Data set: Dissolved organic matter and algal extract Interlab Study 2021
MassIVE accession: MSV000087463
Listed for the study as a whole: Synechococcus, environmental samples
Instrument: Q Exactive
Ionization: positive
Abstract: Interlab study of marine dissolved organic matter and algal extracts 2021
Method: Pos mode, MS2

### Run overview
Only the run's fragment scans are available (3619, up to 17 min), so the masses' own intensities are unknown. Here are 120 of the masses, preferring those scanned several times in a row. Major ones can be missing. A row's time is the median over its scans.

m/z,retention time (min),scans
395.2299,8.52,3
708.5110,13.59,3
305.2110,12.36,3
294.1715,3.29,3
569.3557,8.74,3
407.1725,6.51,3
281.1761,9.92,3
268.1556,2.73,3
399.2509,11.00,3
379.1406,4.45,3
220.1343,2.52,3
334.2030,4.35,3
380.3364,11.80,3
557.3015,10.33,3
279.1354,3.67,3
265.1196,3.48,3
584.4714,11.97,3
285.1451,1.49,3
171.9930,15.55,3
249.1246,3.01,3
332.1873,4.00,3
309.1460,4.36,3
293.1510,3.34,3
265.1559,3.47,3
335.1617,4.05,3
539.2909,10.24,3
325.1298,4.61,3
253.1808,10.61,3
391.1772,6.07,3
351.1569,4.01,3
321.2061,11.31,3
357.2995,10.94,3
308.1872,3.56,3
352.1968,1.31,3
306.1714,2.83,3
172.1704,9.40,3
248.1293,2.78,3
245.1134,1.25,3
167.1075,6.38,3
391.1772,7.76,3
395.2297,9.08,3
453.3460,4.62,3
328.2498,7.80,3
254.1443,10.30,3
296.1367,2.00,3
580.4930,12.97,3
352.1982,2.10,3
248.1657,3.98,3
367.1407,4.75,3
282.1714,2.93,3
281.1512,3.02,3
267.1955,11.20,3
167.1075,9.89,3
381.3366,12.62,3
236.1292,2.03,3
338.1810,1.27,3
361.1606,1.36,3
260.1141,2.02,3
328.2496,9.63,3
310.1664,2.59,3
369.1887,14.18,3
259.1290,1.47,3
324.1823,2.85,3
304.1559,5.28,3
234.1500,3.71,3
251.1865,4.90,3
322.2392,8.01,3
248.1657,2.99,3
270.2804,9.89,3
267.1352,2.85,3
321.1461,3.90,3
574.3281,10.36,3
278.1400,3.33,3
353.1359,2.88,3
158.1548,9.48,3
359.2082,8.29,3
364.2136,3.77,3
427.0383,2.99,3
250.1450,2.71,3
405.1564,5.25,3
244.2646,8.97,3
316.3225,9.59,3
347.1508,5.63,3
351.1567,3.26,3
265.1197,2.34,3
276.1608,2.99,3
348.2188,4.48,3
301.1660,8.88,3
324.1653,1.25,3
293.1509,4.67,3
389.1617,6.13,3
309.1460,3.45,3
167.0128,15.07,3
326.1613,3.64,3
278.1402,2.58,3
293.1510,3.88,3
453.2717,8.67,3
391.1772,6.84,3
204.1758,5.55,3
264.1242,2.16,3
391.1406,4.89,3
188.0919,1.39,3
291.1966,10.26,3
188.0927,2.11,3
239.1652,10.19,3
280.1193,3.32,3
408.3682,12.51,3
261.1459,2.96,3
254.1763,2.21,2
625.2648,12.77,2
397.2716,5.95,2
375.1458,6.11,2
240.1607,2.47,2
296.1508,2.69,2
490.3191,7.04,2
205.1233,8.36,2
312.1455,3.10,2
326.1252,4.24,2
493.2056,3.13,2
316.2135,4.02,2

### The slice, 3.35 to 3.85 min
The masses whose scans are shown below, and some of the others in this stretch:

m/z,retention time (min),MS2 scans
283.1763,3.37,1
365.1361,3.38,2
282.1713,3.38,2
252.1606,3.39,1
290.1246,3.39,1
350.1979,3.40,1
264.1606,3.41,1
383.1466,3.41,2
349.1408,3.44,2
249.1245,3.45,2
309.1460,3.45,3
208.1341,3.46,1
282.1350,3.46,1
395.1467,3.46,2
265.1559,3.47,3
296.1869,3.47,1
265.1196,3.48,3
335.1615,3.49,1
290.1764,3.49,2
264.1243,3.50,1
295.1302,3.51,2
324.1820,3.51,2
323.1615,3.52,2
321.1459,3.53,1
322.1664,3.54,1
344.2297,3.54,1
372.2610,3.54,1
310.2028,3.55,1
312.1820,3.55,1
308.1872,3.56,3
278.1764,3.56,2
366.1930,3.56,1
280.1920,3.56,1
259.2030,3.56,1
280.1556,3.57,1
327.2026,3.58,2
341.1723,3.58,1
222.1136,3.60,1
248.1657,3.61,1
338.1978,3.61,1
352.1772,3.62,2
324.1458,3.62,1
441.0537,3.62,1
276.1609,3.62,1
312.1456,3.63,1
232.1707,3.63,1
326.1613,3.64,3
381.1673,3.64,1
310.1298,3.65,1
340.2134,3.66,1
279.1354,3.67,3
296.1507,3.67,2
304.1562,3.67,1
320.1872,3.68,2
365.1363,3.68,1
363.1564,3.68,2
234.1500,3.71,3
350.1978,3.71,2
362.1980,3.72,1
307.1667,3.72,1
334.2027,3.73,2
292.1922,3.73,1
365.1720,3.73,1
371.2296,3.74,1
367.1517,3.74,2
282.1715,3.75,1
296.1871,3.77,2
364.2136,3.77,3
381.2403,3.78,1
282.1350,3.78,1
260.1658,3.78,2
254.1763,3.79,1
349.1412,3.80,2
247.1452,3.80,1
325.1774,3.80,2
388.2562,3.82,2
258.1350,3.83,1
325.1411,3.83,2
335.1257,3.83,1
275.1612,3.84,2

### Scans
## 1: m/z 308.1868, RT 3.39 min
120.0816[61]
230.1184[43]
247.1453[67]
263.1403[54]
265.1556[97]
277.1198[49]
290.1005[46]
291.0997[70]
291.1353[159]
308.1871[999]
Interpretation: Tentative composition C17H26NO4+. This ion alone may not settle the call.

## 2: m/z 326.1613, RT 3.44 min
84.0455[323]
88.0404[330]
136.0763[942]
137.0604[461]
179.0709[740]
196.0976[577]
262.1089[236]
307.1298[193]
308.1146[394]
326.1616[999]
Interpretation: Likely formula C16H23NO6 ([M+H]+, ion C16H24NO6+). Estimated probability 0.86.

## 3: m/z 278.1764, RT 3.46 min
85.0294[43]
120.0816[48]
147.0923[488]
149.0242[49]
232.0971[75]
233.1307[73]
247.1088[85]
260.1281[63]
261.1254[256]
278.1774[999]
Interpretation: Tentative composition C16H24NO3+.

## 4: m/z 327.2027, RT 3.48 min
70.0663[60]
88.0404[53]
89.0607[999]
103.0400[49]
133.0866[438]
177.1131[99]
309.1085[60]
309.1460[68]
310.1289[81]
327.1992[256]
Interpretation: Tentatively heptaethylene glycol, OCCOCCOCCOCCOCCOCCOCCO or a related isomer (C14H30O8, [M+H]+). A better scan would help confirm this. Estimated probability 0.66.
Chance of each structure for C14H30O8 [M+H]+: heptaethylene glycol, OCCOCCOCCOCCOCCOCCOCCO 13%; something else 87%

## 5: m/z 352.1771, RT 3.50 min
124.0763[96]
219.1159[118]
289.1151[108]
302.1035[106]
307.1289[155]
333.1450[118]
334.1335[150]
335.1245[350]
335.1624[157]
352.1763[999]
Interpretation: Tentative composition C18H26NO6+. The call may need more than this one scan.

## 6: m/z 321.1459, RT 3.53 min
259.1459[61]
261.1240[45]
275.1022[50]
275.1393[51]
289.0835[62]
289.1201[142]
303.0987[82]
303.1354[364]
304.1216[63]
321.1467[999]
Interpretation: Losses from the precursor: H2O to 303.1354, CH4O to 289.1201, C2H4O2 to 261.1240. Likely formula C16H20N2O5 ([M+H]+, ion C16H21N2O5+). Estimated probability 0.71.

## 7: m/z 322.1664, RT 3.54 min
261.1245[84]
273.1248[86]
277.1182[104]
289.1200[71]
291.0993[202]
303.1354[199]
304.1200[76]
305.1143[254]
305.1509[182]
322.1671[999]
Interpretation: Likely metal adduct ion. Estimated probability 0.59.

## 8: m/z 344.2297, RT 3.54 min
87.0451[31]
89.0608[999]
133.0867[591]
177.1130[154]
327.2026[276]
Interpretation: Comes out with scan 4, and together they fit one molecule, C14H30O8, as [M+H]+ there and [M+NH4]+ here. heptaethylene glycol, OCCOCCOCCOCCOCCOCCOCCO; C14H30O8, [M+NH4]+. No standard was run. Estimated probability 0.96.
Chance of each structure for C14H30O8 [M+NH4]+: heptaethylene glycol, OCCOCCOCCOCCOCCOCCOCCO 96%; something else 4%

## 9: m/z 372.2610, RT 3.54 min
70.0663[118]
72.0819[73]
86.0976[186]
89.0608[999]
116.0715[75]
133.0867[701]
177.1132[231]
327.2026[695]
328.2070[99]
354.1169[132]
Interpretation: Losses from the precursor: C2H7N to 327.2026. Likely formula C16H34O8 ([M+NH4]+, ion C16H38NO8+). Estimated probability 0.82.

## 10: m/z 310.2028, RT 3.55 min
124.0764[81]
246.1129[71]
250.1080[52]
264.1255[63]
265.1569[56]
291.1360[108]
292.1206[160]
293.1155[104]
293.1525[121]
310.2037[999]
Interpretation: Small ions: 124.0764 C7H10NO+. No formula scored well. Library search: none.

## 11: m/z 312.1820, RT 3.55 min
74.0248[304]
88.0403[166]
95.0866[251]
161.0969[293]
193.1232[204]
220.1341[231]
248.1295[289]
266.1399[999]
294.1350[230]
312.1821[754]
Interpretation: The ion is C16H26NO5+. Estimated probability 0.99.

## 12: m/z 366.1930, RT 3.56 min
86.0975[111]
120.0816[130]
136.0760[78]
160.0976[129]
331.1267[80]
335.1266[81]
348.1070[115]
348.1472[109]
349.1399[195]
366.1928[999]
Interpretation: Small ions: 120.0816 C8H10N+, 86.0975 C5H12N+. Commonly read as 120.0816 (phenylalanine immonium), 86.0975 (leucine or isoleucine immonium), though other structures fit. No formula scored well. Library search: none.

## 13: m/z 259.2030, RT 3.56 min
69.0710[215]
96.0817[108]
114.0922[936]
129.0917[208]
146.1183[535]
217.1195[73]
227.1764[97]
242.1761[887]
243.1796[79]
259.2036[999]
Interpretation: Likely formula C13H26N2O3 ([M+H]+, ion C13H27N2O3+). Estimated probability 0.97.
Chance of each structure for C13H26N2O3 [M+H]+: methyl 6-(6-aminohexanoylamino)hexanoate, COC(=O)CCCCCNC(=O)CCCCCN (in silico) 14%; something else 86%

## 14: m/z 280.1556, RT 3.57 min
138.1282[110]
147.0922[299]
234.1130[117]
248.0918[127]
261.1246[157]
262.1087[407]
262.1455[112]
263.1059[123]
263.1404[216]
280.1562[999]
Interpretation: Losses from the precursor: H2O to 262.1455, C2H6O to 234.1130. Tentative composition C15H22NO4+.

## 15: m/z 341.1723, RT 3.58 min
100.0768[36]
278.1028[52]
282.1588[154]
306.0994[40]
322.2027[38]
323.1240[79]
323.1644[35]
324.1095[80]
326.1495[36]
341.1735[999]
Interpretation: Likely formula C16H21NO6 ([M+NH4]+, ion C16H25N2O6+). Estimated probability 0.76.

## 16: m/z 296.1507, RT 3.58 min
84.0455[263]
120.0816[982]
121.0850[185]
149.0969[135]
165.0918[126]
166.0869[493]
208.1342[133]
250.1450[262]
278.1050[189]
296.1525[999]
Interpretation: Likely formula C15H21NO5 ([M+H]+, ion C15H22NO5+). Estimated probability 0.97. Likely class: Carboxylic acids and derivatives.

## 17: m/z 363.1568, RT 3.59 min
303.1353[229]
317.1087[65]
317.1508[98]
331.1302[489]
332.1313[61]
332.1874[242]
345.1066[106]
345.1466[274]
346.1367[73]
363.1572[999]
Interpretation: Losses from the precursor: H2O to 345.1466, CH4O to 331.1302, CH2O2 to 317.1508, C2H4O2 to 303.1353. Tentative composition C18H23N2O6+. A better scan would help confirm this. Estimated probability 0.78.

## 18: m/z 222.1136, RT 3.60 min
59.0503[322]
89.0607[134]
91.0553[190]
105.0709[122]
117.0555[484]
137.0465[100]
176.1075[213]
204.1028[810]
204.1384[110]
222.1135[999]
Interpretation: The ion is C12H16NO3+. Estimated probability 1.00.

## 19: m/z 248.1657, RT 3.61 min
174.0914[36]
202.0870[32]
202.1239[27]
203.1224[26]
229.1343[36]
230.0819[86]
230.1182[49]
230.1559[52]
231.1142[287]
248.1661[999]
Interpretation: Losses from the precursor: H2O to 230.1559. The ion is C15H22NO2+.

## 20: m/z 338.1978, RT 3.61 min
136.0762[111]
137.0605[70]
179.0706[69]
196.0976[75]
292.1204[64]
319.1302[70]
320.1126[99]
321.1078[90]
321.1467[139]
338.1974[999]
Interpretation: The ion is C18H28NO5+. A better scan would help confirm this.

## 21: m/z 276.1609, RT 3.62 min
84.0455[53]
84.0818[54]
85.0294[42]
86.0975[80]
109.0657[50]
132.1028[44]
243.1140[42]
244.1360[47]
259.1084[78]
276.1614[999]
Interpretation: Losses from the precursor: CH4O to 244.1360. Likely formula C16H21NO3 ([M+H]+, ion C16H22NO3+). A better scan would help confirm this. Estimated probability 0.73.

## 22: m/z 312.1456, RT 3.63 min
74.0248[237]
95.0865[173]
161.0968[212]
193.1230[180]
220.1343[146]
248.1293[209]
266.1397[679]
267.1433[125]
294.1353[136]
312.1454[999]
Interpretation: Likely formula C15H21NO6 ([M+H]+, ion C15H22NO6+). Estimated probability 0.98.
Chance of each structure for C15H21NO6 [M+H]+: Domoic acid, CC(=CC=CC(C)C(=O)O)C1CNC(C(=O)O)C1CC(=O)O 11%; something else 89%

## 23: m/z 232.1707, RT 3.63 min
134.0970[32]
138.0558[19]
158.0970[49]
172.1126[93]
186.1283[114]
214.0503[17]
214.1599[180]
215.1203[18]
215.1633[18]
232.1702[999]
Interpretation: Likely formula C15H21NO ([M+H]+, ion C15H22NO+). Estimated probability 0.78.

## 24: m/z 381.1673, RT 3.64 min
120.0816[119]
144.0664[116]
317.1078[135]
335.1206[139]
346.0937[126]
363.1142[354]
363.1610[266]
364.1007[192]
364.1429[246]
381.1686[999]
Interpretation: Small ions: 144.0664 C6H10NO3+, 120.0816 C8H10N+. Commonly read as 120.0816 (phenylalanine immonium), though other structures fit. No formula scored well. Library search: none.

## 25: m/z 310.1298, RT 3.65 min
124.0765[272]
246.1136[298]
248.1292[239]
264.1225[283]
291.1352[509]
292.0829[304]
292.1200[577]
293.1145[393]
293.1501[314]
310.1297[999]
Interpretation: Losses from the precursor: H2O to 292.1200, CH2O2 + H2O to 246.1136. Likely formula C15H19NO6 ([M+H]+, ion C15H20NO6+). Estimated probability 0.85.

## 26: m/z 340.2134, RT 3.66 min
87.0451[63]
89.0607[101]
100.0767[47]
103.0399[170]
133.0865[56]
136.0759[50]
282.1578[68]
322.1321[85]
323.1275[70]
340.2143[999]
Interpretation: The ion is C18H30NO5+. Estimated probability 0.91.

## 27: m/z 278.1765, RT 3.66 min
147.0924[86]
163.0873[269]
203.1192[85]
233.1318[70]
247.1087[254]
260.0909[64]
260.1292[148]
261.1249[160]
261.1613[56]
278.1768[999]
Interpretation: Tentative composition C16H24NO3+.

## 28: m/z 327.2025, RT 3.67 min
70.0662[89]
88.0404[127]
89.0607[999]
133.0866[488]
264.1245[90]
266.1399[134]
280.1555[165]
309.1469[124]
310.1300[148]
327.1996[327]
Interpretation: Comes out with scan 8, and the two masses fit one molecule, C14H30O8, as [M+NH4]+ there and [M+H]+ here. heptaethylene glycol, OCCOCCOCCOCCOCCOCCOCCO; C14H30O8, [M+H]+. No standard was run. Estimated probability 1.00.
Chance of each structure for C14H30O8 [M+H]+: heptaethylene glycol, OCCOCCOCCOCCOCCOCCOCCO 100%; something else 0%

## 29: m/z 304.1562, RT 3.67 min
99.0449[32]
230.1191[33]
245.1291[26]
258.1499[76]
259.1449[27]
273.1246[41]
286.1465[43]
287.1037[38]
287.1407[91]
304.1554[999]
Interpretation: Losses from the precursor: H2O to 286.1465, CH2O2 to 258.1499. Likely formula C17H21NO4 ([M+H]+, ion C17H22NO4+). Estimated probability 0.74.

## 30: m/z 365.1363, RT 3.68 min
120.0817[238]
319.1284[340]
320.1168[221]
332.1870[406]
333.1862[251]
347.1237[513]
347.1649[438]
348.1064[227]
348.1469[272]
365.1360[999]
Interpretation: Tentative composition C17H21N2O7+. This ion alone may not settle the call.

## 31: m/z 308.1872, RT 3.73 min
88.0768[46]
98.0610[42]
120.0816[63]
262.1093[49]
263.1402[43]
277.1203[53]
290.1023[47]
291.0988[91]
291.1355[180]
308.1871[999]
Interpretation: Tentative composition C17H26NO4+. A better scan would help confirm this.

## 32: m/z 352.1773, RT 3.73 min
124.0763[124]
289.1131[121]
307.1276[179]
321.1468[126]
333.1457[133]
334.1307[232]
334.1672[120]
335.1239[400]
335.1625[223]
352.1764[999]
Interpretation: Losses from the precursor: H2O to 334.1672. Tentative composition C18H26NO6+. The call may need more than this one scan.

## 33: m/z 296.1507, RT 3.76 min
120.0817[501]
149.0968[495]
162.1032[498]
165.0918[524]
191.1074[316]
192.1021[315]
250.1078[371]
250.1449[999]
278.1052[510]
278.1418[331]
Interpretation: Losses from the precursor: CH2O2 to 250.1449. Small ions: 162.1032 C9H12N3+, 120.0817 C8H10N+. Commonly read as 120.0817 (phenylalanine immonium), though other structures fit. No formula scored well. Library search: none.

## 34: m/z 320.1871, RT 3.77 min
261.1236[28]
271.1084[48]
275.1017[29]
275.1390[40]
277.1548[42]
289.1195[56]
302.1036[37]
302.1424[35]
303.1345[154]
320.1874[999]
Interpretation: The ion is C18H26NO4+. A better scan would help confirm this.

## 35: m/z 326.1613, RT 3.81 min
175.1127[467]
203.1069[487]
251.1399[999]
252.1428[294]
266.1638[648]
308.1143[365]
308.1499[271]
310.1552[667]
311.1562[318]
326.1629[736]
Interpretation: Likely formula C16H23NO6 ([M+H]+, ion C16H24NO6+). Estimated probability 0.80.

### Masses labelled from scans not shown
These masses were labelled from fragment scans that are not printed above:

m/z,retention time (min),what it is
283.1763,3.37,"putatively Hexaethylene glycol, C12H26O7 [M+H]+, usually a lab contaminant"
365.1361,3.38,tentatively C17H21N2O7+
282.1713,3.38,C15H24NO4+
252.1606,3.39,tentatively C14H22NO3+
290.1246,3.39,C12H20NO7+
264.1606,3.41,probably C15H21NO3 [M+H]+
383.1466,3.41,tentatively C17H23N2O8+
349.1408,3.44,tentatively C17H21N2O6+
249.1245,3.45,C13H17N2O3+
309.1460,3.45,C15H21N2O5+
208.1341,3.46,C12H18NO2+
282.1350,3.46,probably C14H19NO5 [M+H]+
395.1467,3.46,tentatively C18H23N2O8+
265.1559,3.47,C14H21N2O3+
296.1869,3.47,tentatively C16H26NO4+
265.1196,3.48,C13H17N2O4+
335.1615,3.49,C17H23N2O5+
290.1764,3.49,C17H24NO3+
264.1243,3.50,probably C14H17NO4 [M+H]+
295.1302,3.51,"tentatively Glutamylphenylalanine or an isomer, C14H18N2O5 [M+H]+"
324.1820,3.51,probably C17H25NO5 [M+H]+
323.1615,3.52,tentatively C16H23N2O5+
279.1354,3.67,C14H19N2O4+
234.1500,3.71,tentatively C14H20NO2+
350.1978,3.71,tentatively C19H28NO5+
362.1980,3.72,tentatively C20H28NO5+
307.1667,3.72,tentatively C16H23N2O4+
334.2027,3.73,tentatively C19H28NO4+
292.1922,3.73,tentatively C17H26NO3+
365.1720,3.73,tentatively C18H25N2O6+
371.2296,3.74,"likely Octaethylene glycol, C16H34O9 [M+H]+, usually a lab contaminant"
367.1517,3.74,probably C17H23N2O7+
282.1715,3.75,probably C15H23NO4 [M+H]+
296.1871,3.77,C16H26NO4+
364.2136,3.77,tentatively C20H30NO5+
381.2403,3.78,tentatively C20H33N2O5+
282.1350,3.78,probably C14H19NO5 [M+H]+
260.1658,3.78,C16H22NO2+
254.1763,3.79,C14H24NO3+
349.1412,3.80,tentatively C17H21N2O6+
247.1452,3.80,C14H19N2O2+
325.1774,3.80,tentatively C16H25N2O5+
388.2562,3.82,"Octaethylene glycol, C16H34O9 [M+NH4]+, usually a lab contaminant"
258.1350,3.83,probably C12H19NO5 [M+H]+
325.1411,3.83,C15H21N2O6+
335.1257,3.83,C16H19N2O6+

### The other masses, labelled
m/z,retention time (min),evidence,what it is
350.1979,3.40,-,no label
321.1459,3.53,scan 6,probably C16H20N2O5 [M+H]+
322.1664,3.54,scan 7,probably a metal adduct ion
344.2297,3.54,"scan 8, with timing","probably [M+NH4]+ of the molecule that gives 327.2026 (heptaethylene glycol), usually a lab contaminant"
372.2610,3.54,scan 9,probably C16H34O8 [M+NH4]+
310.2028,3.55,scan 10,no label
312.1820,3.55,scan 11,C16H26NO5+
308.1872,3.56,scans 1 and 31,tentatively C17H26NO4+
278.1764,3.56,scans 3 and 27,tentatively C16H24NO3+
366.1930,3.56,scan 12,no label
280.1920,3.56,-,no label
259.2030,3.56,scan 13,probably C13H26N2O3 [M+H]+
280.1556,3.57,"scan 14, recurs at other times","tentatively C15H22NO4+ (perhaps background, or a peak's tail)"
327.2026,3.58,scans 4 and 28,"heptaethylene glycol, C14H30O8 [M+H]+, usually a lab contaminant"
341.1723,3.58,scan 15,probably C16H21NO6 [M+NH4]+
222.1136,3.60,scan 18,C12H16NO3+
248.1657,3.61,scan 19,probably C15H22NO2+
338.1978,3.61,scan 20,probably C18H28NO5+
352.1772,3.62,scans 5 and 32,tentatively C18H26NO6+
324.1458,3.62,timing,probably [M+H]+ of the molecule that gives 341.1723 (C16H21NO6)
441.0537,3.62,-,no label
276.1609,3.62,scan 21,probably C16H21NO3 [M+H]+
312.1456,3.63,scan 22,probably C15H21NO6 [M+H]+
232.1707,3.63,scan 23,probably C15H21NO [M+H]+
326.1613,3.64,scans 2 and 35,probably C16H23NO6 [M+H]+
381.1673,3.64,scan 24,no label
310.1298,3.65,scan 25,probably C15H19NO6 [M+H]+
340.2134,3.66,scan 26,C18H30NO5+
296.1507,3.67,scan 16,probably C15H21NO5 [M+H]+
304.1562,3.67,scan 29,probably C17H21NO4 [M+H]+
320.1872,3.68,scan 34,probably C18H26NO4+
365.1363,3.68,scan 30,tentatively C17H21N2O7+
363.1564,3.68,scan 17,tentatively C18H23N2O6+
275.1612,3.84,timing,probably [M+NH4]+ of the molecule that gives 258.1350 (C12H19NO5)

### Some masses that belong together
- At 3.58 min, 2 masses probably come from one molecule, heptaethylene glycol (C14H30O8), usually a lab contaminant: 327.2026 [M+H]+ and 344.2297 [M+NH4]+.
- At 3.58 min, 2 masses probably come from one molecule, C16H21NO6: 341.1723 [M+NH4]+ and 324.1458 [M+H]+.
- At 3.83 min, 2 masses probably come from one molecule, C12H19NO5: 258.1350 [M+H]+ and 275.1612 [M+NH4]+.